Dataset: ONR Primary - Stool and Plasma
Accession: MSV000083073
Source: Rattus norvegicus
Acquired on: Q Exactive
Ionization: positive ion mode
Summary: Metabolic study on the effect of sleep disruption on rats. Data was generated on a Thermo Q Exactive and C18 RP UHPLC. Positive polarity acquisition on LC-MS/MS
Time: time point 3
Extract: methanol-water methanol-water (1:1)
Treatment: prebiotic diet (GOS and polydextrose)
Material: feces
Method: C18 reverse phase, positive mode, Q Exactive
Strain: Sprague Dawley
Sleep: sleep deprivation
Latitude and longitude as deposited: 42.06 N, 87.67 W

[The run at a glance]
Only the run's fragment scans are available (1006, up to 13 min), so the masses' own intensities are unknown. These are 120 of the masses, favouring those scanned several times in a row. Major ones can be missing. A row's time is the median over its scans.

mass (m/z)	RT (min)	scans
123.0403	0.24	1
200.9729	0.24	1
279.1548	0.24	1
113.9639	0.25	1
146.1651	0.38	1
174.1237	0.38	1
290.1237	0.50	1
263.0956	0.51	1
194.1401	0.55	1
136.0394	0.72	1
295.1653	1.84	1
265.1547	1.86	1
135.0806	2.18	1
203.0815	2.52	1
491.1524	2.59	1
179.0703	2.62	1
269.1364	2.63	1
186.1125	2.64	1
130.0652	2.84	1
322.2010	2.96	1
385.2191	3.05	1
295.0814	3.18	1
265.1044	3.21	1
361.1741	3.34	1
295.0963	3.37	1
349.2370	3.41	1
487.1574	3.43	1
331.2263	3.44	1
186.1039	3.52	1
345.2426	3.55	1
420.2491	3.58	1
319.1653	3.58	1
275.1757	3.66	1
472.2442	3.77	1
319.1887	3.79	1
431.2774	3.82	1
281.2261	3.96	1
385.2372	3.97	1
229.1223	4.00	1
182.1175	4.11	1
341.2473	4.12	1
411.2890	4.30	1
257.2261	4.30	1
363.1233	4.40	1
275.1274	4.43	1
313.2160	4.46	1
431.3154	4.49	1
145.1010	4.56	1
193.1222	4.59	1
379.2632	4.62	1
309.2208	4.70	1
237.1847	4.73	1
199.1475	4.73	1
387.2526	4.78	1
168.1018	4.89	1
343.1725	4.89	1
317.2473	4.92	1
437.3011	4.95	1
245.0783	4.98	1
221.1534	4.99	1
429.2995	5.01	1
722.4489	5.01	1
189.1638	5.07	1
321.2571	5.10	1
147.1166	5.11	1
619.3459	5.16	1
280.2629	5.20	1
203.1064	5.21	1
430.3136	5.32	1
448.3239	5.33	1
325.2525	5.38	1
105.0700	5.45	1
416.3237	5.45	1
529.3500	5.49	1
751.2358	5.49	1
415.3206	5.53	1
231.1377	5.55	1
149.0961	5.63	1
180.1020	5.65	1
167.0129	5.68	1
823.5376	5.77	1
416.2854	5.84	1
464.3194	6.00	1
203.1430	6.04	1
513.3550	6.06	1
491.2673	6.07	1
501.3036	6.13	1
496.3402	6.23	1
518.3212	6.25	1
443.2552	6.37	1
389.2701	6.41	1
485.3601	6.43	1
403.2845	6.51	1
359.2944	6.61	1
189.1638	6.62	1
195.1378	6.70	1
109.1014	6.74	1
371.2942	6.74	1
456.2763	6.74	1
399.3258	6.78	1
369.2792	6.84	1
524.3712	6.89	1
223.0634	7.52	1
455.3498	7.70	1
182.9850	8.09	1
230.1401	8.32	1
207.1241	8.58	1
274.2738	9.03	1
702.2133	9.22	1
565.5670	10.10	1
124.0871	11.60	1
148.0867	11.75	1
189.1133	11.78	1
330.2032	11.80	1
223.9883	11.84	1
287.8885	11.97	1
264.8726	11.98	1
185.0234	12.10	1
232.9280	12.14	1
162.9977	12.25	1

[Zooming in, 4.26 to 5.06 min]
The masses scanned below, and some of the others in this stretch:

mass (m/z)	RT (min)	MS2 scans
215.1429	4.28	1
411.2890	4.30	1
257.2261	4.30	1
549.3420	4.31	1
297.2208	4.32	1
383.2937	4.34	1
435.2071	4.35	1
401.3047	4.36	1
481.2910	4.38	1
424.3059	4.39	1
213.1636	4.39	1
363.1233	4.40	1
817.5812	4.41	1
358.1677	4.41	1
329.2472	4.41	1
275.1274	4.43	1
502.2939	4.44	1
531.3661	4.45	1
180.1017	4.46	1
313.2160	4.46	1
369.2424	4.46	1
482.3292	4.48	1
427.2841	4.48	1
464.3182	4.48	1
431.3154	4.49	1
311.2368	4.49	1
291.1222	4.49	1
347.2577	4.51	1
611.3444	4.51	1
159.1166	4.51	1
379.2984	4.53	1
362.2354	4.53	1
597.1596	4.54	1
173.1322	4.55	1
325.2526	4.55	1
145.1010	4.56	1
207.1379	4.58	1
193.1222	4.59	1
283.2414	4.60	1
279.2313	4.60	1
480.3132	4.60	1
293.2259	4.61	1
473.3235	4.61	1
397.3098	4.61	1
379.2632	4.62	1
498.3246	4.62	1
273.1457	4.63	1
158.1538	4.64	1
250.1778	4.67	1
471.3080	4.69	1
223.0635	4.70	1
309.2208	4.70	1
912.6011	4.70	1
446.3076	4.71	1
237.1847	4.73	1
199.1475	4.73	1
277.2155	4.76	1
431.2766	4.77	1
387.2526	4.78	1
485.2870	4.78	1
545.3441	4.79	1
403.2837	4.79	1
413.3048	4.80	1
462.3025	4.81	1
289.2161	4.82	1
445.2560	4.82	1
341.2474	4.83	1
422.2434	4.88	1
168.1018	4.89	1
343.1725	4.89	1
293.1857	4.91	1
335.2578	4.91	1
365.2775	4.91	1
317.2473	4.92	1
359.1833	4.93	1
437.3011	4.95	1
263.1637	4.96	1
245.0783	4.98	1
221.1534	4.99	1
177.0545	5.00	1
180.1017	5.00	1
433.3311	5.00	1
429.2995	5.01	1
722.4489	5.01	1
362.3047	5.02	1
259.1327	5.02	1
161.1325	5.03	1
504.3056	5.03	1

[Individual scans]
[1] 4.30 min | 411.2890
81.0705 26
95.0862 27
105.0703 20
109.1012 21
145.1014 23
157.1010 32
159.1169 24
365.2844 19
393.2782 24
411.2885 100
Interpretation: Level 3: related to the [M+H-H2O]+ ion of Iloprost, CC#CCC(C)C(O)C=CC1C(O)CC2CC(=CCCCC(=O)O)CC21, with +C5H8 (+68.0626 Da). 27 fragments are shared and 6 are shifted. Ion formula C27H39O3+. The link is tentative.
Annotated peaks:
  81.0705: C6H9+
  95.0862: C7H11+
  105.0703: C8H9+
  109.1012: C8H13+
  145.1014: C11H13+
  157.1010: C12H13+
  159.1169: C12H15+
  411.2885: precursor

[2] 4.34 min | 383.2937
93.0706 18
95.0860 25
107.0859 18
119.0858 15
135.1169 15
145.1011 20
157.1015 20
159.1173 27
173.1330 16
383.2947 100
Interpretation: Ion formula C26H39O2+; adduct and structure open. Estimated probability 1.00. Class: Steroids and steroid derivatives.
Annotated peaks:
  93.0706: C7H9+
  95.0860: C7H11+
  107.0859: C8H11+
  119.0858: C9H11+
  135.1169: C10H15+
  145.1011: C11H13+
  157.1015: C12H13+
  159.1173: C12H15+
  173.1330: C13H17+
  383.2947: precursor

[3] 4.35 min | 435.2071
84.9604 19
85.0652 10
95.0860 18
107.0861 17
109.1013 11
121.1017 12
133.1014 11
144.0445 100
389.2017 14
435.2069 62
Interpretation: Ranked ion formulas (unconfirmed): C29H27N2O2+, score 0.39. Neutral losses: CH2O2 to 389.2017. Small ions: 133.1014 C10H13+, 121.1017 C9H13+, 109.1013 C8H13+, 107.0861 C8H11+, 95.0860 C7H11+, 85.0652 C5H9O+.

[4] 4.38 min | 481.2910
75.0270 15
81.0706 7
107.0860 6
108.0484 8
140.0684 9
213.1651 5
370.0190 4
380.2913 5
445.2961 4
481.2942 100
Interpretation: Small ions: 107.0860 C8H11+, 81.0706 C6H9+.

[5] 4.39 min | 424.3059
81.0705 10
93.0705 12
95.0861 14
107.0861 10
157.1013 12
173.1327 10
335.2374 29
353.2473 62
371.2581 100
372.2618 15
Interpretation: Level 3: C24H38O5 | [M+NH4]+ | 3-Dehydrocholic acid or isomer | CC(CCC(=O)O)C1CCC2C3C(O)CC4CC(=O)CCC4(C)C3CC(O)C12C.
Annotated peaks:
  81.0705: C6H9+
  93.0705: C7H9+
  95.0861: C7H11+
  107.0861: C8H11+
  157.1013: C12H13+
  173.1327: C13H17+
  335.2374: C24H31O+
  353.2473: C24H33O2+
  371.2581: C24H35O3+ (loss of 2 H2O + NH3)

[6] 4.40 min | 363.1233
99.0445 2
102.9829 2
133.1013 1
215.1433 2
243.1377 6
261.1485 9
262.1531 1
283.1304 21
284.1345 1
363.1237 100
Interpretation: Likely formula C17H24O5S ([M+Na]+, ion C17H24NaO5S+). Another ion of the same compound would help confirm this. Estimated probability 0.89.
Annotated peaks:
  99.0445: C5H7O2+
  102.9829: CH4NaO2S+
  215.1433: C15H19O+
  243.1377: C16H19O2+
  261.1485: C16H21O3+
  283.1304: C16H20NaO3+ (loss of CH4O2S)
  363.1237: precursor

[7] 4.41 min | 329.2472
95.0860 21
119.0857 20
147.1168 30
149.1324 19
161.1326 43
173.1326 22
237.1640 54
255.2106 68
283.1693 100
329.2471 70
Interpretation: Ion formula C22H33O2+; adduct and structure open. A better scan would help confirm this. Estimated probability 0.91.
Annotated peaks:
  95.0860: C7H11+
  119.0857: C9H11+
  147.1168: C11H15+
  149.1324: C11H17+
  161.1326: C12H17+
  173.1326: C13H17+
  255.2106: C19H27+ (loss of C3H6O2)
  329.2471: precursor

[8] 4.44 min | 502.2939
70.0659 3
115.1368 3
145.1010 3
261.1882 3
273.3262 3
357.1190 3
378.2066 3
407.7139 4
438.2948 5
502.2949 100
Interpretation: Tentative composition C27H45NNaO4S+. Another ion of the same compound would help confirm this.

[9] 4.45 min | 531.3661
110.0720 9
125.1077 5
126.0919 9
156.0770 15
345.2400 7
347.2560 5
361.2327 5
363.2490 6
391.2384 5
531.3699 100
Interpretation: Tentative composition C30H52NaO6+. A better scan would help confirm this. Estimated probability 0.87.
Annotated peaks:
  345.2400: C20H34NaO3+
  347.2560: C20H36NaO3+
  531.3699: precursor

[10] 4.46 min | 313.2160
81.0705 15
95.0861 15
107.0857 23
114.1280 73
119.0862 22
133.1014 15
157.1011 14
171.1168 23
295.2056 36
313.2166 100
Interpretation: Ion formula C21H29O2+; adduct and structure open. Estimated probability 1.00.
Structure candidates, most likely first:
  Alfadolone, CC12CC(=O)C3C(CCC4CC(O)CCC43C)C1CCC2C(=O)CO as [M+H-2H2O]+: 11%
  dydrogesterone, CC(=O)C1CCC2C3C=CC4=CC(=O)CCC4(C)C3CCC12C as [M+H]+: 7%
  other: 82%
Annotated peaks:
  81.0705: C6H9+
  95.0861: C7H11+
  107.0857: C8H11+
  119.0862: C9H11+
  133.1014: C10H13+
  157.1011: C12H13+
  171.1168: C13H15+
  295.2056: C21H27O+ (loss of H2O)
  313.2166: precursor

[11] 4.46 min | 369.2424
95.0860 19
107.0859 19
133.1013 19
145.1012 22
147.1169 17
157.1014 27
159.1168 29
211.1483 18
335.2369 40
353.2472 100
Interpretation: Level 3: related to the [M+H-H2O]+ ion of a known compound, CC(C=CC(=O)O)C1CCC2C3C(=O)CC4CC(O)CCC4(C)C3CCC12C, with -H2 (-2.0157 Da). (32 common, 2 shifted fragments) Ion formula C24H33O3+. The formula is firmer than the structure.
Annotated peaks:
  107.0859: C8H11+
  133.1013: C10H13+
  145.1012: C11H13+
  147.1169: C11H15+
  157.1014: C12H13+
  159.1168: C12H15+
  211.1483: C16H19+

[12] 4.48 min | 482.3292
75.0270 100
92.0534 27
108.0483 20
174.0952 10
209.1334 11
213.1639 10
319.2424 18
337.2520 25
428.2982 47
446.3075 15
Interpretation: Tentatively CSCCNC(=O)CCC(C)C1CCC2C3C(O)CC4CC(O)CCC4(C)C3CC(O)C12C or a related isomer (C27H47NO4S, [M+H]+). Estimated probability 0.52. Class: Steroids and steroid derivatives.
Structure candidates for C27H47NO4S [M+H]+, most likely first:
  CSCCNC(=O)CCC(C)C1CCC2C3C(O)CC4CC(O)CCC4(C)C3CC(O)C12C: 36%
  CSCCNC(=O)CCC(C)C1CCC2C3C(O)C(O)C4CC(O)CCC4(C)C3CCC12C: 14%
  CSCCNC(=O)CCC(C)C1C(O)CC2C3C(O)CC4CC(O)CCC4(C)C3CCC21C (in silico): 3%
  other: 47%
Annotated peaks:
  75.0270: C3H7S+
  92.0534: C3H10NS+
  108.0483: C3H10NOS+
  174.0952: C8H16NOS+
  209.1334: C16H17+
  213.1639: C16H21+
  319.2424: C24H31+
  428.2982: C27H42NOS+ (loss of 3 H2O)

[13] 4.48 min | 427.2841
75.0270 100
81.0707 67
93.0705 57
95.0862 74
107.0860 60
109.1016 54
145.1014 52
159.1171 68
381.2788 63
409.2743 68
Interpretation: Ion formula C27H39O4+; adduct and structure open. Estimated probability 0.98.
Annotated peaks:
  81.0707: C6H9+
  93.0705: C7H9+
  95.0862: C7H11+
  107.0860: C8H11+
  109.1016: C8H13+
  145.1014: C11H13+
  159.1171: C12H15+
  381.2788: C26H37O2+ (loss of CH2O2)
  409.2743: C27H37O3+ (loss of H2O)

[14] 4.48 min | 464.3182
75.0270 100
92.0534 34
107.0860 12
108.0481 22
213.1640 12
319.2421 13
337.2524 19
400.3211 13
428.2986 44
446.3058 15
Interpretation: Elutes with scan 12, and the two masses fit one molecule, C27H47NO4S, as [M+H]+ there and [M+H-H2O]+ here. Tentatively CSCCNC(=O)CCC(C)C1CCC2C3C(O)CC4CC(O)CCC4(C)C3CC(O)C12C (C27H47NO4S, [M+H-H2O]+). Estimated probability 0.56.
Structure candidates for C27H47NO4S [M+H-H2O]+, most likely first:
  CSCCNC(=O)CCC(C)C1CCC2C3C(O)CC4CC(O)CCC4(C)C3CC(O)C12C: 56%
  CSCCNC(=O)CCC(C)C1CCC2C3C(O)C(O)C4CC(O)CCC4(C)C3CCC12C: 9%
  other: 35%
Annotated peaks:
  75.0270: C3H7S+
  92.0534: C3H10NS+
  107.0860: C8H11+
  108.0481: C3H10NOS+
  213.1640: C16H21+
  319.2421: C24H31+
  337.2524: C24H33O+
  400.3211: C26H42NO2+ (loss of CH4OS)
  428.2986: C27H42NOS+ (loss of 2 H2O)

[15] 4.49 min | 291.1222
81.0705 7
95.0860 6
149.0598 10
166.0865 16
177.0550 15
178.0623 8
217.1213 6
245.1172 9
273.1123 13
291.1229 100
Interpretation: Tentative composition C16H19O5+. Estimated probability 0.85.
Structure candidates for C16H18O5 [M+H]+, most likely first:
  CC(=CCc1cc(C)c2c(c1O)C(=O)OC2)CCC(=O)O: 21%
  other: 79%
Annotated peaks:
  81.0705: C6H9+
  95.0860: C7H11+
  149.0598: C9H9O2+
  177.0550: C10H9O3+
  178.0623: C10H10O3+•
  245.1172: C15H17O3+ (loss of CH2O2)
  273.1123: C16H17O4+ (loss of H2O)
  291.1229: precursor

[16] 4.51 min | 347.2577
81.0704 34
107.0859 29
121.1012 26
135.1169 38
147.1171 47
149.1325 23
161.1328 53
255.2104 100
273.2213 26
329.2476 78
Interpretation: Ion formula C22H35O3+; adduct and structure open. Estimated probability 1.00. Class: Steroids and steroid derivatives.
Annotated peaks:
  81.0704: C6H9+
  107.0859: C8H11+
  121.1012: C9H13+
  135.1169: C10H15+
  147.1171: C11H15+
  149.1325: C11H17+
  161.1328: C12H17+
  255.2104: C19H27+ (loss of C3H8O3)
  273.2213: C19H29O+ (loss of C3H6O2)
  329.2476: C22H33O2+ (loss of H2O)

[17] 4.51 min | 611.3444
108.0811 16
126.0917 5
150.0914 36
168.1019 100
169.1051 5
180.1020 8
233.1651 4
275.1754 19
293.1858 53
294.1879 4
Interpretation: Tentative composition C33H47N4O7+. Estimated probability 0.85. Class: Tetrapyrroles and derivatives.
Annotated peaks:
  108.0811: C7H10N+
  126.0917: C7H12NO+
  150.0914: C9H12NO+
  168.1019: C9H14NO2+
  180.1020: C10H14NO2+
  275.1754: C16H23N2O2+
  293.1858: C16H25N2O3+

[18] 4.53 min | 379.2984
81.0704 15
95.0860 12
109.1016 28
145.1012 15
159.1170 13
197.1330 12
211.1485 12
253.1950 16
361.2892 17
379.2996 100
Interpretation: Ion formula C27H39O+; adduct and structure open. Estimated probability 1.00. Class: Steroids and steroid derivatives.
Annotated peaks:
  81.0704: C6H9+
  95.0860: C7H11+
  109.1016: C8H13+
  145.1012: C11H13+
  159.1170: C12H15+
  197.1330: C15H17+
  211.1485: C16H19+
  253.1950: C19H25+
  361.2892: C27H37+ (loss of H2O)
  379.2996: precursor

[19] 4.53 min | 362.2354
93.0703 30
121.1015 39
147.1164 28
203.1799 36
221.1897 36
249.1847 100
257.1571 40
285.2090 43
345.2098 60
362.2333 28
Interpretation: Tentative composition C18H36NO4S+. Estimated probability 0.78.
Annotated peaks:
  93.0703: C7H9+
  121.1015: C9H13+
  147.1164: C11H15+
  203.1799: C15H23+
  221.1897: C15H25O+
  249.1847: C16H25O2+
  257.1571: C14H25O2S+
  345.2098: C18H33O4S+ (loss of NH3)
  362.2333: precursor

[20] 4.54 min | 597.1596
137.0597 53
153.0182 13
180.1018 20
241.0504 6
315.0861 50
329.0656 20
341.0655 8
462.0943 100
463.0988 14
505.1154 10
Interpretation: Tentative composition C30H29O13+. Estimated probability 0.64.
Annotated peaks:
  137.0597: C8H9O2+
  153.0182: C7H5O4+
  241.0504: C14H9O4+
  315.0861: C17H15O6+
  329.0656: C17H13O7+
  341.0655: C18H13O7+
  462.0943: C25H18O9+•
  505.1154: C27H21O10+ (loss of C3H8O3)

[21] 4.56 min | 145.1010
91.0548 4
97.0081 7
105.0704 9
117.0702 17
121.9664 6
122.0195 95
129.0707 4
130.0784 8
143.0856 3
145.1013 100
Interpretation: Ion formula C11H13+; adduct and structure open.

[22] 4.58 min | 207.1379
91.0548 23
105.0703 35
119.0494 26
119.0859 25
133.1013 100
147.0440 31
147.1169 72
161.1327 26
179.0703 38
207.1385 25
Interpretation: Ion formula C13H19O2+; adduct and structure open. A better scan would help confirm this. Estimated probability 0.96.
Structure candidates, most likely first:
  CC1(C)CCCC2=C1C1OC(=O)CC1C2 as [M+H]+: 5%
  CC1=CC23OC(=O)CC2CCCC3CC1 as [M+H]+: 5%
  Isopolisin B, CC1=CCC(C)(C2(C)CCC(=O)O2)CC1O as [M+H-H2O]+: 4%
  other: 86%
Annotated peaks:
  91.0548: C7H7+
  105.0703: C8H9+
  119.0494: C8H7O+ (loss of C5H12O)
  119.0859: C9H11+ (loss of C4H8O2)
  133.1013: C10H13+ (loss of C3H6O2)
  147.1169: C11H15+ (loss of C2H4O2)
  161.1327: C12H17+ (loss of CH2O2)
  207.1385: precursor

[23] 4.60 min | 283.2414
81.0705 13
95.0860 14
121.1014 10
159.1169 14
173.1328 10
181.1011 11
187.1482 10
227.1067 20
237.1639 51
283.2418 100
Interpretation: Tentative composition C21H31+. Estimated probability 0.50.
Annotated peaks:
  81.0705: C6H9+
  95.0860: C7H11+
  121.1014: C9H13+
  159.1169: C12H15+
  173.1328: C13H17+
  187.1482: C14H19+ (loss of C7H12)
  283.2418: precursor

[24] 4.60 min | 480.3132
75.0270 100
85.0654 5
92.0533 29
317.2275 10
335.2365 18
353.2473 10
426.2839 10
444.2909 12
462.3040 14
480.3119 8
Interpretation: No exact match. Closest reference: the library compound, CSCCNC1CCC2(C)C(C1)CC(O)C1C2CC(O)C2(C)C(C(C)CCC(=O)O)CCC12 ([M+H]+ 482.3299), shifted by -2.0157 (-H2). (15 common, 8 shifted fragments) So [M+H]+ of C27H45NO4S. The link is tentative.
Annotated peaks:
  75.0270: C3H7S+
  92.0533: C3H10NS+
  317.2275: C24H29+
  335.2365: C24H31O+
  353.2473: C24H33O2+
  462.3040: C27H44NO3S+ (loss of H2O)
  480.3119: precursor

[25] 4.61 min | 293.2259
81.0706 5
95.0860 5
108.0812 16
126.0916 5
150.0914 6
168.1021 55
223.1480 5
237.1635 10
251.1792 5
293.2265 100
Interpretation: Tentative composition C22H29+. Another ion of the same compound would help confirm this.

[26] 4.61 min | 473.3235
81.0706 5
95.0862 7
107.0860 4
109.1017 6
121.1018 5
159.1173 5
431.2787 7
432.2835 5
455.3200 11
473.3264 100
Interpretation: Likely formula C27H46O5 ([M+Na]+, ion C27H46NaO5+). Estimated probability 0.95.
Annotated peaks:
  81.0706: C6H9+
  95.0862: C7H11+
  107.0860: C8H11+
  109.1017: C8H13+
  121.1018: C9H13+
  159.1173: C12H15+
  431.2787: C24H40NaO5+ (loss of C3H6)
  473.3264: precursor

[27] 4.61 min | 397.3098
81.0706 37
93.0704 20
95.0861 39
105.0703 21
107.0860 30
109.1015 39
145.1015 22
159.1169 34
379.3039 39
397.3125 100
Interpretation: Ion formula C27H41O2+; adduct and structure open. Estimated probability 1.00. Class: Steroids and steroid derivatives.
Annotated peaks:
  81.0706: C6H9+
  93.0704: C7H9+
  95.0861: C7H11+
  105.0703: C8H9+
  107.0860: C8H11+
  109.1015: C8H13+
  145.1015: C11H13+
  159.1169: C12H15+
  397.3125: precursor

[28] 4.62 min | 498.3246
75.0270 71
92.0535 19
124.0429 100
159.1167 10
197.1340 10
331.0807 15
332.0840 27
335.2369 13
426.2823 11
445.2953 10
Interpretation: Ion formula C27H48NO5S+; adduct and structure open. Another ion of the same compound would help confirm this. Estimated probability 0.93.
Annotated peaks:
  75.0270: C3H7S+
  92.0535: C3H10NS+
  124.0429: C3H10NO2S+
  159.1167: C12H15+
  335.2369: C24H31O+
  426.2823: C27H40NOS+

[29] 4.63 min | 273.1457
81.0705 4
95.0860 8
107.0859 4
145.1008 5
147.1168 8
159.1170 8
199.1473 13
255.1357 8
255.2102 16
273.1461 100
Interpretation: Tentative composition C15H22NaO3+. Another ion of the same compound would help confirm this. Estimated probability 0.61.
Annotated peaks:
  81.0705: C6H9+
  95.0860: C7H11+
  107.0859: C8H11+
  145.1008: C11H13+
  147.1168: C11H15+
  159.1170: C12H15+
  255.1357: C15H20NaO2+ (loss of H2O)
  273.1461: precursor

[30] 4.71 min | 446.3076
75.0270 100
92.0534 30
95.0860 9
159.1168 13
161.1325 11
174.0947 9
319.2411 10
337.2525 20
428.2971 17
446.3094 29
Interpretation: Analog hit: Met-bMCA | CSCCC(NC(=O)CCC(C)C1CCC2C3C(O)C(O)C4CC(O)CCC4(C)C3CCC12C)C(=O)O | [M+H-2H2O]+ | delta -58.0055 | -C2H2O2. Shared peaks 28, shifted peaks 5. Ion formula C27H44NO2S+. Treat the relationship as a lead only.
Annotated peaks:
  75.0270: C3H7S+
  92.0534: C3H10NS+
  95.0860: C7H11+
  159.1168: C12H15+
  161.1325: C12H17+
  174.0947: C8H16NOS+
  337.2525: C24H33O+
  446.3094: precursor

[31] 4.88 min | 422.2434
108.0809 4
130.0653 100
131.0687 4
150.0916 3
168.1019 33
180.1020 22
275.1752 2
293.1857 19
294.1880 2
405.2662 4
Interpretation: Likely formula C25H31N3O3 ([M+H]+, ion C25H32N3O3+). Estimated probability 0.90.
Annotated peaks:
  130.0653: C9H8N+
  168.1019: C9H14NO2+
  180.1020: C10H14NO2+
  293.1857: C16H25N2O3+

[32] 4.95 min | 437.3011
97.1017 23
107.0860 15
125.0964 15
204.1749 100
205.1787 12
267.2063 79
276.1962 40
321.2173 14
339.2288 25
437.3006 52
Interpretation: Tentative composition C24H41N2O5+. Estimated probability 0.64.
Annotated peaks:
  97.1017: C7H13+
  107.0860: C8H11+
  125.0964: C8H13O+
  204.1749: C14H22N+
  267.2063: C15H27N2O2+
  276.1962: C17H26NO2+
  321.2173: C18H29N2O3+
  339.2288: C18H31N2O4+ (loss of C6H10O)
  437.3006: precursor

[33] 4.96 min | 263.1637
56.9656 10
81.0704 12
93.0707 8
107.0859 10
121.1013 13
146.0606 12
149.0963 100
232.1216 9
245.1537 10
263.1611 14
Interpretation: Likely formula C16H22O3 ([M+H]+, ion C16H23O3+). Estimated probability 0.79.
Structure candidates for C16H22O3 [M+H]+, most likely first:
  Cc1cc(C)c2c(c1C)OC(C)(CCC(=O)O)CC2 (in silico): 6%
  CC(=CCc1c(O)cc(C)c(C)c1C)CCC(=O)O: 5%
  other: 89%
Annotated peaks:
  81.0704: C6H9+
  93.0707: C7H9+
  107.0859: C8H11+
  121.1013: C9H13+
  149.0963: C10H13O+
  245.1537: C16H21O2+ (loss of H2O)

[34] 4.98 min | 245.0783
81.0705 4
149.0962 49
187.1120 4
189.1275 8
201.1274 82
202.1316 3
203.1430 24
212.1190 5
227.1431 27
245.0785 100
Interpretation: Tentative composition C12H14NaO4+. Another ion of the same compound would help confirm this.

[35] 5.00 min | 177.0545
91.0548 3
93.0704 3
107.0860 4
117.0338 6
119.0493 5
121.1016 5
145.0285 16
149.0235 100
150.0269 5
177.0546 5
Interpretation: Ion formula C10H9O3+; adduct and structure open. Estimated probability 0.96.
Structure candidates for C10H10O4 [M+H-H2O]+, most likely first:
  Monoethyl phthalate, CCOC(=O)c1ccccc1C(=O)O: 19%
  other: 81%
Annotated peaks:
  117.0338: C8H5O+ (loss of C2H4O2)
  119.0493: C8H7O+ (loss of C2H2O2)
  145.0285: C9H5O2+ (loss of CH4O)
  149.0235: C8H5O3+ (loss of C2H4)
  177.0546: precursor

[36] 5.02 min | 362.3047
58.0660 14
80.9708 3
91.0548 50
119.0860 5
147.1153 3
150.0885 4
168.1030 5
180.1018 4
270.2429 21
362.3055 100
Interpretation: Tentatively C[N+](C)(CCCCCCCCCCCCCC(=O)O)Cc1ccccc1 or a related isomer (C23H40NO2, [M]+). Estimated probability 0.66.
Annotated peaks:
  58.0660: C3H8N+
  91.0548: C7H7+
  119.0860: C9H11+
  168.1030: C9H14NO2+
  180.1018: C10H14NO2+
  270.2429: C16H32NO2+ (loss of C7H8)
  362.3055: precursor

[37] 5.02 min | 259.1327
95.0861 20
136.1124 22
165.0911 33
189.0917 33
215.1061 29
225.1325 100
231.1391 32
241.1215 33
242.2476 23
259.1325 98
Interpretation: Ion formula C16H19O3+; adduct and structure open. Estimated probability 1.00.
Structure candidates for C16H20O4 [M+H-H2O]+, most likely first:
  CC(=CCC1=C(C)C(=O)C(C)=C(C)C1=O)CCC(=O)O: 21%
  Cc1c(C)c(O)c(C=CC2(C)CCC(=O)O2)c(C)c1O: 14%
  other: 65%
Annotated peaks:
  95.0861: C7H11+
  165.0911: C10H13O2+ (loss of C6H6O)
  189.0917: C12H13O2+ (loss of C4H6O)
  215.1061: C14H15O2+ (loss of C2H4O)
  231.1391: C15H19O2+ (loss of CO)
  259.1325: precursor

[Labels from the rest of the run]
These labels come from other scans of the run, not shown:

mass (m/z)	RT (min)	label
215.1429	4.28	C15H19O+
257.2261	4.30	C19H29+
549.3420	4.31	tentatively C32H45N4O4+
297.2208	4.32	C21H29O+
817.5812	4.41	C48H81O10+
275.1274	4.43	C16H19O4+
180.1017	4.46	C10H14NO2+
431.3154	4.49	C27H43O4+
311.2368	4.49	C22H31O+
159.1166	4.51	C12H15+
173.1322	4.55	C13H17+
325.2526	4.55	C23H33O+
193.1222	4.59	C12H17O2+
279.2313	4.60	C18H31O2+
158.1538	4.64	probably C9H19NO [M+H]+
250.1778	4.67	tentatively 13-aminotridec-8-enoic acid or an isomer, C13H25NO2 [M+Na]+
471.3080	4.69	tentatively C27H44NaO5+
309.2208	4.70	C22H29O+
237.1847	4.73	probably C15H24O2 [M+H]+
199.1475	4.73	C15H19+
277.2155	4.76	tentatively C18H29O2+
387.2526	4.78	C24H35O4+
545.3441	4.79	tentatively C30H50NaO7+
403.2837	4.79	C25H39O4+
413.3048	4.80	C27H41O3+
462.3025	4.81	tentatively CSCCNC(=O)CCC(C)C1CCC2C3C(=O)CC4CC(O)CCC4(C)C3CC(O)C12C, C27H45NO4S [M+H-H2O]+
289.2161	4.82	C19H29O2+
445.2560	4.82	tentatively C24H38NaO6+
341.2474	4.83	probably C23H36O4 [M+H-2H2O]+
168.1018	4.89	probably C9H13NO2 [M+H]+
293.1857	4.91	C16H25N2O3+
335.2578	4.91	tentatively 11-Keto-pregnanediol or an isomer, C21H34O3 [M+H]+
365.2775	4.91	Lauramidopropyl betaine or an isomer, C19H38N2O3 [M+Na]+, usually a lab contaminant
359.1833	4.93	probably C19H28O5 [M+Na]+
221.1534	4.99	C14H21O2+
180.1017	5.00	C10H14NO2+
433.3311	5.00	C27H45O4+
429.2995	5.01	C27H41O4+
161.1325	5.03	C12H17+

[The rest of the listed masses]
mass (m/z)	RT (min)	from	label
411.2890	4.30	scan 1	C27H39O3+
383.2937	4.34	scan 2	C26H39O2+
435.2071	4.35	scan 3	unknown
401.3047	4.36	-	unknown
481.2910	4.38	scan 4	unknown
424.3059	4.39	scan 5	tentatively 3-Dehydrocholic acid or an isomer, C24H38O5 [M+NH4]+
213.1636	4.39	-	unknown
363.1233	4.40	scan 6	probably C17H24O5S [M+Na]+
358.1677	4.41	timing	probably [M+NH4]+ of the molecule that gives 363.1233 (C17H24O5S)
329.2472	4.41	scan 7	probably C22H33O2+
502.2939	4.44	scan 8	tentatively C27H45NNaO4S+
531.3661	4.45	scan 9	tentatively C30H52NaO6+
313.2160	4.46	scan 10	C21H29O2+
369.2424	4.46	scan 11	C24H33O3+
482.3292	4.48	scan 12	tentatively CSCCNC(=O)CCC(C)C1CCC2C3C(O)CC4CC(O)CCC4(C)C3CC(O)C12C or an isomer, C27H47NO4S [M+H]+
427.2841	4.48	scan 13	C27H39O4+
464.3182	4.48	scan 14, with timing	probably [M+H-H2O]+ of the molecule that gives 482.3292 (C27H47NO4S)
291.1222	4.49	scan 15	tentatively C16H19O5+
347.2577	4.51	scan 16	C22H35O3+
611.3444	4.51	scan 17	tentatively C33H47N4O7+
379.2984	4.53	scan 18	C27H39O+
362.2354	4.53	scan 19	tentatively C18H36NO4S+
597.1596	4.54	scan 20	tentatively C30H29O13+
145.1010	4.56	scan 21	probably C11H13+
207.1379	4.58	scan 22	probably C13H19O2+
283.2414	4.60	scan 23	tentatively C21H31+
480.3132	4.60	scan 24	probably C27H45NO4S [M+H]+
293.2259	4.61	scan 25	tentatively C22H29+
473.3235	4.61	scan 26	probably C27H46O5 [M+Na]+
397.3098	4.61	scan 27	C27H41O2+
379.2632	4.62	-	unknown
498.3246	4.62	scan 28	probably C27H48NO5S+
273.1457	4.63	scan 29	tentatively C15H22NaO3+
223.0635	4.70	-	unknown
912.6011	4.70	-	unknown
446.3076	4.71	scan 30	C27H44NO2S+
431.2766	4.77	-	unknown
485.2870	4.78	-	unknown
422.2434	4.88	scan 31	probably C25H31N3O3 [M+H]+
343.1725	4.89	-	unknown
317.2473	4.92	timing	probably [M+H-H2O]+ of the molecule that gives 335.2578 (tentatively 11-Keto-pregnanediol or an isomer)
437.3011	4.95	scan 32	tentatively C24H41N2O5+
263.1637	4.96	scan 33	probably C16H22O3 [M+H]+
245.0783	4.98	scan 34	tentatively C12H14NaO4+
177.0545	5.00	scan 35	C10H9O3+
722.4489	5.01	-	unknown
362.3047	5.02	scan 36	tentatively C[N+](C)(CCCCCCCCCCCCCC(=O)O)Cc1ccccc1 or an isomer, C23H40NO2 [M]+
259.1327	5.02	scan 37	C16H19O3+
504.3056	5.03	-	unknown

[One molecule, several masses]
- At 4.40 min, 2 masses probably come from one molecule, C17H24O5S: 363.1233 [M+Na]+ and 358.1677 [M+NH4]+.
- At 4.48 min, 2 masses probably come from one molecule, tentatively CSCCNC(=O)CCC(C)C1CCC2C3C(O)CC4CC(O)CCC4(C)C3CC(O)C12C or an isomer (C27H47NO4S): 482.3292 [M+H]+ and 464.3182 [M+H-H2O]+.
- At 4.91 min, 2 masses probably come from one molecule, tentatively 11-Keto-pregnanediol or an isomer (C21H34O3): 335.2578 [M+H]+ and 317.2473 [M+H-H2O]+.